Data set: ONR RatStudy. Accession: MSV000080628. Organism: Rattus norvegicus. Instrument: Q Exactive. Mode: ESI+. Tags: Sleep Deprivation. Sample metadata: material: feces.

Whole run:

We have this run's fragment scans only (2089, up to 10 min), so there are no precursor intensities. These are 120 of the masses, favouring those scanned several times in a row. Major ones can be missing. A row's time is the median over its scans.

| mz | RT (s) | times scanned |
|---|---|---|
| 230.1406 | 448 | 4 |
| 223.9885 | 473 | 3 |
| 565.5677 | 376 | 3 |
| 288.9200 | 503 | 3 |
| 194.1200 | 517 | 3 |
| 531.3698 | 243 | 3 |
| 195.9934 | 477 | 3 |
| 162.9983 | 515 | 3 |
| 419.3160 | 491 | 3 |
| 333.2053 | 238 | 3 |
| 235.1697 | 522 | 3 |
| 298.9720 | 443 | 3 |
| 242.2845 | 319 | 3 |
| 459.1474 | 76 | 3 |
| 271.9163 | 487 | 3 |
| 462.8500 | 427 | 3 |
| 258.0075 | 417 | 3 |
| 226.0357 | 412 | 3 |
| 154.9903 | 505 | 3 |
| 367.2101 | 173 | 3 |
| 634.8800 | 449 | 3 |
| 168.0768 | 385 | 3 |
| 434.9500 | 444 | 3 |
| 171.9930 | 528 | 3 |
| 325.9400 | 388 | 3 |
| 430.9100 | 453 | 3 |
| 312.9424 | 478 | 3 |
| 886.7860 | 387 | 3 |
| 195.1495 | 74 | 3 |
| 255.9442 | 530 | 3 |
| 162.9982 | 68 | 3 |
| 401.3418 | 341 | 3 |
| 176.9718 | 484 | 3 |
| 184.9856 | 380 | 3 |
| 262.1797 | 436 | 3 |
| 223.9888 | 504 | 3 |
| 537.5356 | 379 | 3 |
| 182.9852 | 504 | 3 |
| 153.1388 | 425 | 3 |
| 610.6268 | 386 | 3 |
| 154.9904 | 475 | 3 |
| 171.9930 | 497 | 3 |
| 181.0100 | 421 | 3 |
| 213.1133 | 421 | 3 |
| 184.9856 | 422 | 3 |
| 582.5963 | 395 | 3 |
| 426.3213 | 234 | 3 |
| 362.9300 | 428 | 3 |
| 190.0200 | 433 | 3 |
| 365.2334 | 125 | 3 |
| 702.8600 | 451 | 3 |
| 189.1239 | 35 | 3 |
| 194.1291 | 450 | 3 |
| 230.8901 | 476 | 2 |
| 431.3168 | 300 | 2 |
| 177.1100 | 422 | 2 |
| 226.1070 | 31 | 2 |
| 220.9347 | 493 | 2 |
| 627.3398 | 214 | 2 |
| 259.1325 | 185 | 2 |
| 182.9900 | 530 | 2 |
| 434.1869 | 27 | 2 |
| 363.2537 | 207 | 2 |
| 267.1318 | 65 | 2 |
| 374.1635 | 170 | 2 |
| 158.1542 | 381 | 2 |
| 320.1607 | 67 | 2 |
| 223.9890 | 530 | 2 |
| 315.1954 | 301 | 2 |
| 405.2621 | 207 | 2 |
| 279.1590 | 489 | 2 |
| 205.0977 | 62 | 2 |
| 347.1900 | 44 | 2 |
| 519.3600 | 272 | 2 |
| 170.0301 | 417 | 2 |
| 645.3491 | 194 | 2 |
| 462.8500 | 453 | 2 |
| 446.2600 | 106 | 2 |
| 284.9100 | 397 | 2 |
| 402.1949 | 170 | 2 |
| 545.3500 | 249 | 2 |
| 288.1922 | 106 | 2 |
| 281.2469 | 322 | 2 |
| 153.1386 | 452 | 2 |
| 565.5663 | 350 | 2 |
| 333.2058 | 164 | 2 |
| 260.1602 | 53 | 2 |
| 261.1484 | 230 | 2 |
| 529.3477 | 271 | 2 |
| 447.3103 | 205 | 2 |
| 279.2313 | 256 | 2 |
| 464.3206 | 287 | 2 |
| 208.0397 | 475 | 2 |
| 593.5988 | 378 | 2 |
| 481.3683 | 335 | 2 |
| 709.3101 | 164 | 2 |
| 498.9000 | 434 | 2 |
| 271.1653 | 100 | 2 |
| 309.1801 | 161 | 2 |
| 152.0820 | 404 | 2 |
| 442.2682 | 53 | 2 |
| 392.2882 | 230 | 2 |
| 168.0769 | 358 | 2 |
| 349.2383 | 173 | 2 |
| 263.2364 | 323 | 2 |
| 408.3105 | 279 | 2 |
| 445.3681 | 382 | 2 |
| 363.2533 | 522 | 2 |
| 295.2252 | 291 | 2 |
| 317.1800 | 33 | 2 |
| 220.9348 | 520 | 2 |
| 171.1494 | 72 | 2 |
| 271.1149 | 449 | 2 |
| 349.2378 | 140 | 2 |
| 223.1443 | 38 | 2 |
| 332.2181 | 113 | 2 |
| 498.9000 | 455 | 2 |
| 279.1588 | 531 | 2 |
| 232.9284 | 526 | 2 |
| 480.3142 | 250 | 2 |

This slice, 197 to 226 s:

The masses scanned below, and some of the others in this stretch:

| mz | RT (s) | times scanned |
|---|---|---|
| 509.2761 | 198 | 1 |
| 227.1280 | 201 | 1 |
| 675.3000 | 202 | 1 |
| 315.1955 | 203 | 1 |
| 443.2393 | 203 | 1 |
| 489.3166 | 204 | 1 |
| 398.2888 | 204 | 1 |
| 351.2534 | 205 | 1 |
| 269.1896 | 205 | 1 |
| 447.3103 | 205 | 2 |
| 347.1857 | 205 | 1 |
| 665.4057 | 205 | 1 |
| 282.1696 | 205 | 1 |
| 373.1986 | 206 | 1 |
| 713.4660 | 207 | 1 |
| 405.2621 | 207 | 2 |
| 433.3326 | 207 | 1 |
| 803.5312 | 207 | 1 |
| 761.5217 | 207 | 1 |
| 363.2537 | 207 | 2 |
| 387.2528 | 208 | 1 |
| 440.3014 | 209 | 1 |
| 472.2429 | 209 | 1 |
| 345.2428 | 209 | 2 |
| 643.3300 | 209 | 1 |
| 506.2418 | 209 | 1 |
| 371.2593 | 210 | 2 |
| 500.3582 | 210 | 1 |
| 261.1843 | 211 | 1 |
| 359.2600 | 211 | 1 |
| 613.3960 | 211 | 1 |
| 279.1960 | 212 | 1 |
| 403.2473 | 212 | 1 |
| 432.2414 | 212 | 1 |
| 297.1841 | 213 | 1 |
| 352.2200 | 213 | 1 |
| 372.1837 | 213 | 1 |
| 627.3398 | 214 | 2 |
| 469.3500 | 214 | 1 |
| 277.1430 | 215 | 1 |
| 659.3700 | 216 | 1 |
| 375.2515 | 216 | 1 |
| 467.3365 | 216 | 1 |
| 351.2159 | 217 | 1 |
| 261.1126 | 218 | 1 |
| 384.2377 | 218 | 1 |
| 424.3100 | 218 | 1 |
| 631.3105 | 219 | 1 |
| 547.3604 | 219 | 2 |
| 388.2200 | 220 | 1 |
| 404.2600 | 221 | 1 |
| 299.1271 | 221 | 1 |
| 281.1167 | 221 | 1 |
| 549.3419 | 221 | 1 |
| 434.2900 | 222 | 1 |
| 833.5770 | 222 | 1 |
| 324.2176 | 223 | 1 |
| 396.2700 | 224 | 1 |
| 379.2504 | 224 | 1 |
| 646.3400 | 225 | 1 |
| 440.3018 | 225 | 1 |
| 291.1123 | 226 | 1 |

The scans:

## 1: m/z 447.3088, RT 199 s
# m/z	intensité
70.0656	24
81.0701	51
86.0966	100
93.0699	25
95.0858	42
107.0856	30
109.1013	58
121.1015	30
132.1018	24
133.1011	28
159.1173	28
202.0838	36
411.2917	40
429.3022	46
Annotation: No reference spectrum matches. No confident formula. Fragments with one fitting formula: 109.1013 C8H13+, 107.0856 C8H11+, 95.0858 C7H11+, 86.0966 C5H12N+, 81.0701 C6H9+. Often a marker: 86.0966 (leucine or isoleucine immonium); isomers are possible.

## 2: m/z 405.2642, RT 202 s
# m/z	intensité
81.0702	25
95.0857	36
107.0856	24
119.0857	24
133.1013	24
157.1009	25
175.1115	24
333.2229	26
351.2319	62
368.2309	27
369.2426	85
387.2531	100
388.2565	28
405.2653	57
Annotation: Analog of Digitoxigenin (CC12CCC(O)CC1CCC1C2CCC2(C)C(C3=CC(=O)OC3)CCC12O); mass difference +30.0106, +CH2O. Formula C24H36O5, [M+H]+. The scaffold is a hypothesis.

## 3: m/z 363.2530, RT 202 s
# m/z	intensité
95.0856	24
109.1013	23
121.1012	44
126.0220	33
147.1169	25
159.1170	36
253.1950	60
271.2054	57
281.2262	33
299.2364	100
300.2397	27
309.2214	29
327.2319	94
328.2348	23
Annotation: Likely formula C22H34O4 ([M+H]+, ion C22H35O4+). (p = 0.82). Class: Steroids and steroid derivatives.
Ranked candidates: Dinorhyocholic acid, CC(C(=O)O)C1CCC2C3C(O)C(O)C4CC(O)CCC4(C)C3CCC12C as [M+H-H2O]+: 12%; CC1C(=O)OC2CC3C4CCC5CC(O)C(O)CC5(C)C4CCC3(C)C21 as [M+H]+: 9%; CC(C(=O)O)C1CCC2C3CCC4CC(O)CCC4(C)C3C(=O)CC12C as [M+H]+: 8%; Dinoravicholic acid, CC(C(=O)O)C1C(O)CC2C3C(O)CC4CC(O)CCC4(C)C3CCC21C as [M+H-H2O]+: 7%; not listed: 64%

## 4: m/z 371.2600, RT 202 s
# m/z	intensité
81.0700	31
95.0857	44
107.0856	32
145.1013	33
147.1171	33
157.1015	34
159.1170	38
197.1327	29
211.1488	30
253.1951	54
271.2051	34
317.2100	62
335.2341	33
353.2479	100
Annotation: Fragments: 353.2479 C24H33O2+, 317.2100 C20H29O3+, 253.1951 C19H25+, 159.1170 C12H15+, 157.1015 C12H13+, 95.0857 C7H11+. Best ion formula, uncertain: C24H35O3+. (p = 0.81) Class: Steroids and steroid derivatives.

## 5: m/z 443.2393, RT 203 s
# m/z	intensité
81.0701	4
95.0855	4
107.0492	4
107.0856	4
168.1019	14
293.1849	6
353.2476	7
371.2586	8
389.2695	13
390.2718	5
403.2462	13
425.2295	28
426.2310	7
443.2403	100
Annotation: Best ion formula, uncertain: C24H36NaO6+. This scan alone may not settle the call. (p = 0.70)

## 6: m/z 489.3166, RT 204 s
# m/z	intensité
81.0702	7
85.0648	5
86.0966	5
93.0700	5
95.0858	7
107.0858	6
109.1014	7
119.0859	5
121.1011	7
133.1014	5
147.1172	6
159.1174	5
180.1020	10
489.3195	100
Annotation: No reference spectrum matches. Ranked ion formulas (unconfirmed): C24H45N2O8+, score 0.16. Fragments with one fitting formula: 147.1172 C11H15+, 121.1011 C9H13+, 109.1014 C8H13+, 95.0858 C7H11+, 81.0702 C6H9+.

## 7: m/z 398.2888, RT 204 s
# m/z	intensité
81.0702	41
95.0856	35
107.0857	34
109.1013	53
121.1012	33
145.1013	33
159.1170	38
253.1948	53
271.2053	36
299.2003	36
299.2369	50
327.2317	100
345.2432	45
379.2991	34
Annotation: Likely formula C22H36O5 ([M+NH4]+, ion C22H40NO5+). (p = 0.97). Class: Steroids and steroid derivatives.
Ranked candidates for C22H36O5 [M+NH4]+: Dinorhyocholic acid, CC(C(=O)O)C1CCC2C3C(O)C(O)C4CC(O)CCC4(C)C3CCC12C: 11%; Dinoravicholic acid, CC(C(=O)O)C1C(O)CC2C3C(O)CC4CC(O)CCC4(C)C3CCC21C: 7%; CC(C(=O)O)C1CCC2C3CCC4CC(O)(O)CCC4(C)C3CC(O)C12C: 4%; not listed: 78%

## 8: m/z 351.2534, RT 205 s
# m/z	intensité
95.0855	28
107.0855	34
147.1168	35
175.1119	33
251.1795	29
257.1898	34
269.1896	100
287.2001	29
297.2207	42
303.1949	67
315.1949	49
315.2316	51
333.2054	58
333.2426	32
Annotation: Best ion formula, uncertain: C21H35O4+. (p = 0.57).
Ranked candidates for C21H34O4 [M+H]+: 3alpha,20alpha,21-Trihydroxy-5beta-pregnane-11-one, CC12CC(=O)C3C(CCC4CC(O)CCC43C)C1CCC2C(O)CO: 13%; Pregnanetriolone, CC(O)C1(O)CCC2C3CCC4CC(O)CCC4(C)C3C(=O)CC21C: 6%; not listed: 81%

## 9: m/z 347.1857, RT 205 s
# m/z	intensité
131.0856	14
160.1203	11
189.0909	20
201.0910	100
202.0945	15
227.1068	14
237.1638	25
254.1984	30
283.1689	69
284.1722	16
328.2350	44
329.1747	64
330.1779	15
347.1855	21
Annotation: Fragments: 329.1747 C20H25O4+, 283.1689 C19H23O2+, 237.1638 C18H21+, 201.0910 C13H13O2+, 189.0909 C12H13O2+, 131.0856 C10H11+. Likely formula C20H26O5 ([M+H]+, ion C20H27O5+). (p = 0.82).
Ranked candidates for C20H26O5 [M+H]+: CC(O)(CO)c1ccc2c(c1)C(=O)CC1C(C)(C(=O)O)CCCC21C: 10%; CC1=C2C=C3CCC4C(C)(C(=O)O)CCCC4(C)C3(O)CC2OC1=O (in silico): 6%; not listed: 84%

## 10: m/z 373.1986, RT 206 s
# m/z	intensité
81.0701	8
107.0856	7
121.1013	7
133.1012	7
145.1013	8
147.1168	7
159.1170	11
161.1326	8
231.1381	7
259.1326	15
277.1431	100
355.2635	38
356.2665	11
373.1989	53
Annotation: Assigned ions: 159.1170 C12H15+, 81.0701 C6H9+. Likely formula C20H30O5 ([M+Na]+, ion C20H30NaO5+). (p = 0.77)

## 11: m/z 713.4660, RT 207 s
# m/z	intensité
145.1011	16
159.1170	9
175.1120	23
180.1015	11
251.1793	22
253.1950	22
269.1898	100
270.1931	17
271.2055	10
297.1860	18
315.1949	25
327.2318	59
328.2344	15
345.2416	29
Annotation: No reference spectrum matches. No confident formula. Fragments with one fitting formula: 159.1170 C12H15+, 145.1011 C11H13+.

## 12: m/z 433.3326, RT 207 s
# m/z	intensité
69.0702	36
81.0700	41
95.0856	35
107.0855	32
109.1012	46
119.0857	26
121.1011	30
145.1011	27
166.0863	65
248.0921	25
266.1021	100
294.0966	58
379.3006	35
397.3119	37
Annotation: The ion is C27H45O4+. (p = 0.94).
Ranked candidates for C27H44O4 [M+H]+: Calcitetrol, C=C1C(=CC=C2CCCC3(C)C2CCC3C(C)CCC(O)C(C)(C)O)CC(O)CC1O: 11%; CC1=C(CCC(C)CO)OC2CC3C4CCC5CC(O)C(O)CC5(C)C4CCC3(C)C12: 5%; not listed: 84%

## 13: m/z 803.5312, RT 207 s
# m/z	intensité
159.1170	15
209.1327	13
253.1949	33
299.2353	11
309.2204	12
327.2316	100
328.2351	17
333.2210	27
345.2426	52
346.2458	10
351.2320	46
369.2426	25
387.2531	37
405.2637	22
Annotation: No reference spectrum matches. No confident formula. Fragments with one fitting formula: 159.1170 C12H15+.

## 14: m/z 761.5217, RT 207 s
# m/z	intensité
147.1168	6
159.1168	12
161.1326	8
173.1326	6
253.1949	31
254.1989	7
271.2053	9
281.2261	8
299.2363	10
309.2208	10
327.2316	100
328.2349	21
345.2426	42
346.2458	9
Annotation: Appears at about the same time as scan 7, and the two masses fit one molecule, C22H36O5, as [M+NH4]+ there and [2M+H]+ here. So this ion is probably C44H73O10+.

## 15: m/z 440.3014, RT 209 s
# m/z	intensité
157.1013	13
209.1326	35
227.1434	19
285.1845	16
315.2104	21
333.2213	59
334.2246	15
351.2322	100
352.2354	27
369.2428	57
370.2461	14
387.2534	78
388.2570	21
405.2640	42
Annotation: Likely formula C24H38O6 ([M+NH4]+, ion C24H42NO6+). (p = 0.89). Class: Steroids and steroid derivatives.
Ranked candidates for C24H38O6 [M+NH4]+: CC(CCC(=O)O)C1CCC2C3C(=O)C(O)C4CC(O)CCC4(C)C3CC(O)C12C: 15%; CC(CCC(=O)O)C1CCC2C3C(O)CC4CC(O)CCC4(C)C3C(=O)C(O)C12C: 11%; CC(CCC(=O)O)C1CCC2C3C(O)CC4CC(=O)C(O)CC4(C)C3CC(O)C12C: 5%; not listed: 69%

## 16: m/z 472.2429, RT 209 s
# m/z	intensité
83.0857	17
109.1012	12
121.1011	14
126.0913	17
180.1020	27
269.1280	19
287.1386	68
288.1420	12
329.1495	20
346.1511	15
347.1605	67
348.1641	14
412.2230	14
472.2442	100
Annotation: Best ion formula, uncertain: C25H34N3O6+. (p = 0.59)

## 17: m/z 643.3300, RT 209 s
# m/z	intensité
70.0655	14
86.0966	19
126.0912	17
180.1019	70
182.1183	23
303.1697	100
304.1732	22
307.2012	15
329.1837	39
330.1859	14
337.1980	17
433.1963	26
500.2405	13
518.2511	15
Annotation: Likely formula C33H46N4O9 ([M+H]+, ion C33H47N4O9+). This scan alone may not settle the call. (p = 0.70)

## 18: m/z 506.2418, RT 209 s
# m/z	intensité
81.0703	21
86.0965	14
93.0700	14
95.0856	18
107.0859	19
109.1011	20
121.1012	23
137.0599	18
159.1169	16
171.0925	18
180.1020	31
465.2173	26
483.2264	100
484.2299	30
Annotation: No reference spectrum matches. No confident formula. Fragments with one fitting formula: 121.1012 C9H13+, 109.1011 C8H13+, 107.0859 C8H11+, 95.0856 C7H11+, 81.0703 C6H9+.

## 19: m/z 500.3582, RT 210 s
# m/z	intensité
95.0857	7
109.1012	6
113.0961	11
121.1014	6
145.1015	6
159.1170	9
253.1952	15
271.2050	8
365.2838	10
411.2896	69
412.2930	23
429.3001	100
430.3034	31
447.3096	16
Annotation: Fragments: 447.3096 C27H43O5+, 429.3001 C27H41O4+, 411.2896 C27H39O3+, 253.1952 C19H25+. [M+NH4]+ of C27H46O7; a weak lead is CC(CCC(=O)C(O)C(O)CO)C1CCC2C3C(O)CC4CC(O)CCC4(C)C3CC(O)C12C or something close to it. (p = 0.50)

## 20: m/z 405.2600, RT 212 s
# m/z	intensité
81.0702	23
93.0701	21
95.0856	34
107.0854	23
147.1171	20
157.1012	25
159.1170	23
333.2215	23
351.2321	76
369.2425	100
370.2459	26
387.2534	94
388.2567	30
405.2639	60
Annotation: Appears at about the same time as scan 15, and together they fit one molecule, C24H38O6, as [M+NH4]+ there and [M+H-H2O]+ here. So this ion is probably C24H37O5+.

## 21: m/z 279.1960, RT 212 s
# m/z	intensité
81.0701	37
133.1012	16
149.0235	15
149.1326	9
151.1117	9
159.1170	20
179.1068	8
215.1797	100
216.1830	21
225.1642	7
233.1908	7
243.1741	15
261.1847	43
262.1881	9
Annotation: Fragments: 261.1847 C17H25O2+, 215.1797 C16H23+, 81.0701 C6H9+. Likely formula C17H26O3 ([M+H]+, ion C17H27O3+). (p = 0.75)

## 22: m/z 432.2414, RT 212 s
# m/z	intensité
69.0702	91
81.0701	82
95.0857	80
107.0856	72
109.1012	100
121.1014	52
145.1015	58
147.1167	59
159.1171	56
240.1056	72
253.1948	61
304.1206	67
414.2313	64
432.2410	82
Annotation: Fragment formulas: 240.1056 C12H18NO2S+, 109.1012 C8H13+, 107.0856 C8H11+, 95.0857 C7H11+, 81.0701 C6H9+, 69.0702 C5H9+. Best ion formula, uncertain: C21H38NO6S+. (p = 0.50)

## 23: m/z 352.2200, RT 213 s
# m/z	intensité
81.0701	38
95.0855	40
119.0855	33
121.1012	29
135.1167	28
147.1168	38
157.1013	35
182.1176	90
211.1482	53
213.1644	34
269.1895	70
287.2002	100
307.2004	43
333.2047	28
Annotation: Best ion formula, uncertain: C20H31O5+. The selected precursor is its M+1 isotope peak. (p = 0.51)

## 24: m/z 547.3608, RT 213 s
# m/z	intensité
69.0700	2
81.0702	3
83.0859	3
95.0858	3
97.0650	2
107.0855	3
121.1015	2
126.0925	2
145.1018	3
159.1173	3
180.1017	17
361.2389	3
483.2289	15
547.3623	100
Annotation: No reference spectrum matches. No confident formula. Fragments with one fitting formula: 159.1173 C12H15+, 145.1018 C11H13+, 107.0855 C8H11+, 95.0858 C7H11+, 83.0859 C6H11+.

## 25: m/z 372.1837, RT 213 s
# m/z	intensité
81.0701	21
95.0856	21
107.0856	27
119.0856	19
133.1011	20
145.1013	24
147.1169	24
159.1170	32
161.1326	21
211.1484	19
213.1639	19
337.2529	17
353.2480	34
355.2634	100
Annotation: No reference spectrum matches. No confident formula. Fragments with one fitting formula: 159.1170 C12H15+, 147.1169 C11H15+, 145.1013 C11H13+, 107.0856 C8H11+, 95.0856 C7H11+.

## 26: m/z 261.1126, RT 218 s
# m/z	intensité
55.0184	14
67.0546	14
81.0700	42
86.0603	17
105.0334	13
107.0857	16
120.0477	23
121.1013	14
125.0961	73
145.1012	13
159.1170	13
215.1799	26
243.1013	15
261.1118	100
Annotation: Likely formula C15H16O4 ([M+H]+, ion C15H17O4+). (p = 0.70)

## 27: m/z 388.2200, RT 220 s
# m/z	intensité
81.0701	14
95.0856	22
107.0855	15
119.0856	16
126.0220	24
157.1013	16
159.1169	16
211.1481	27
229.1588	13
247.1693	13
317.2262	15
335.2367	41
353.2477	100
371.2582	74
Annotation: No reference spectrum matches. No confident formula. Fragments with one fitting formula: 159.1169 C12H15+, 157.1013 C12H13+, 119.0856 C9H11+, 107.0855 C8H11+, 95.0856 C7H11+.

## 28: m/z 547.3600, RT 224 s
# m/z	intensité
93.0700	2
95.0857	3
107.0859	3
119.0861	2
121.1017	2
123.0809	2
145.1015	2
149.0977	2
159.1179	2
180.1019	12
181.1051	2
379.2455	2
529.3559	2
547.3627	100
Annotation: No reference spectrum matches. No confident formula. Fragments with one fitting formula: 159.1179 C12H15+, 145.1015 C11H13+, 121.1017 C9H13+, 107.0859 C8H11+, 95.0857 C7H11+.

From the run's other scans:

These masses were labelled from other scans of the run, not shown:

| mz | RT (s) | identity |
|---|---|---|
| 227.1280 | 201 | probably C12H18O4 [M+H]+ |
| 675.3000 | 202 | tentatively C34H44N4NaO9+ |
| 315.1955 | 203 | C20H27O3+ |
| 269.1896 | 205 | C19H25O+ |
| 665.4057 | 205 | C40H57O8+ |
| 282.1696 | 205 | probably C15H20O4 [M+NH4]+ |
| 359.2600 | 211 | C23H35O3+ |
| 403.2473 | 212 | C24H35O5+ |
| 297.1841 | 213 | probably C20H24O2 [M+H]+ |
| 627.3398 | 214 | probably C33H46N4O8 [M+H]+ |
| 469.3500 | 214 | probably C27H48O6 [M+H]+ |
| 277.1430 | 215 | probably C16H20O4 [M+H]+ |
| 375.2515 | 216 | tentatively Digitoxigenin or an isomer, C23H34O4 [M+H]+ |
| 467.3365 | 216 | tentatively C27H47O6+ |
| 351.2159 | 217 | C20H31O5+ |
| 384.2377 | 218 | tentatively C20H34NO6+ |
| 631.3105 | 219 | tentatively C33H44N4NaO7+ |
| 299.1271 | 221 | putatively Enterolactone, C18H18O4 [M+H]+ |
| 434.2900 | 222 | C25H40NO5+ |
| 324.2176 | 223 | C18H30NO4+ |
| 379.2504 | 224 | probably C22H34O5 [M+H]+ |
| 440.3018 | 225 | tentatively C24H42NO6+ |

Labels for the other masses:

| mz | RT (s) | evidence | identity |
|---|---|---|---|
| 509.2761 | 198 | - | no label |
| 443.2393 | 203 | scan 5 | tentatively C24H36NaO6+ |
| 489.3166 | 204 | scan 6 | no label |
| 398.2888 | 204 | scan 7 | probably C22H36O5 [M+NH4]+ |
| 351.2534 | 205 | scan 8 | tentatively C21H35O4+ |
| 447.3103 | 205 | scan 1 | no label |
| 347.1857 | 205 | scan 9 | probably C20H26O5 [M+H]+ |
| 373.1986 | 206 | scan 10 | probably C20H30O5 [M+Na]+ |
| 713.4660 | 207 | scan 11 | no label |
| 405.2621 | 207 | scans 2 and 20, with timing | probably [M+H-H2O]+ of the molecule that gives 440.3014 (C24H38O6) |
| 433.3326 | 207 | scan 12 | C27H45O4+ |
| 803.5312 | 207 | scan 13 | no label |
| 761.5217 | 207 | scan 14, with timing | probably [2M+H]+ of the molecule that gives 398.2888 (C22H36O5) |
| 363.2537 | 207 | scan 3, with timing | probably [M+H-H2O]+ of the molecule that gives 398.2888 (C22H36O5) |
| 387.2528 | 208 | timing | probably [M+H-2H2O]+ of the molecule that gives 440.3014 (C24H38O6) |
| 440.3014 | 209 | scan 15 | probably C24H38O6 [M+NH4]+ |
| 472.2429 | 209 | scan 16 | tentatively C25H34N3O6+ |
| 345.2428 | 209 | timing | probably [M+H-2H2O]+ of the molecule that gives 398.2888 (C22H36O5) |
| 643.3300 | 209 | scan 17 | probably C33H46N4O9 [M+H]+ |
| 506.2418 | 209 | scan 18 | no label |
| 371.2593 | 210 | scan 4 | tentatively C24H35O3+ |
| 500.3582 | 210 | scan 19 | tentatively CC(CCC(=O)C(O)C(O)CO)C1CCC2C3C(O)CC4CC(O)CCC4(C)C3CC(O)C12C or an isomer, C27H46O7 [M+NH4]+ |
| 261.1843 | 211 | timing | probably [M+H-H2O]+ of the molecule that gives 279.1960 (C17H26O3) |
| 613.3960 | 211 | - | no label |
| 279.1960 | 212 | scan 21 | probably C17H26O3 [M+H]+ |
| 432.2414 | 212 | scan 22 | tentatively C21H38NO6S+ |
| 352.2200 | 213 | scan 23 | perhaps an isotope peak of C20H31O5+ |
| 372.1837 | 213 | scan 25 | no label |
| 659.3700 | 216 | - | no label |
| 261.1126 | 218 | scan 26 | probably C15H16O4 [M+H]+ |
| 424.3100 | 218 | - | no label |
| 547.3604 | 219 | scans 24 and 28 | no label |
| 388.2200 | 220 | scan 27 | no label |
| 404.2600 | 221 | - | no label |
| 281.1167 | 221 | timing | probably [M+H-H2O]+ of the molecule that gives 299.1271 (putatively Enterolactone) |
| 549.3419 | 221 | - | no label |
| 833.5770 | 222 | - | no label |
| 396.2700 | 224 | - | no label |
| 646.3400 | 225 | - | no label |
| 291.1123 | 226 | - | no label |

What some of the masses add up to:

- At 204 s, 4 masses probably come from one molecule, C22H36O5: 398.2888 [M+NH4]+, 363.2537 [M+H-H2O]+, 345.2428 [M+H-2H2O]+ and 761.5217 [2M+H]+.
- At 209 s, 3 masses probably come from one molecule, C24H38O6: 440.3014 [M+NH4]+, 405.2621 [M+H-H2O]+ and 387.2528 [M+H-2H2O]+.
- At 212 s, 2 masses probably come from one molecule, C17H26O3: 279.1960 [M+H]+ and 261.1843 [M+H-H2O]+.
- At 221 s, 2 masses probably come from one molecule, putatively Enterolactone (C18H18O4): 299.1271 [M+H]+ and 281.1167 [M+H-H2O]+.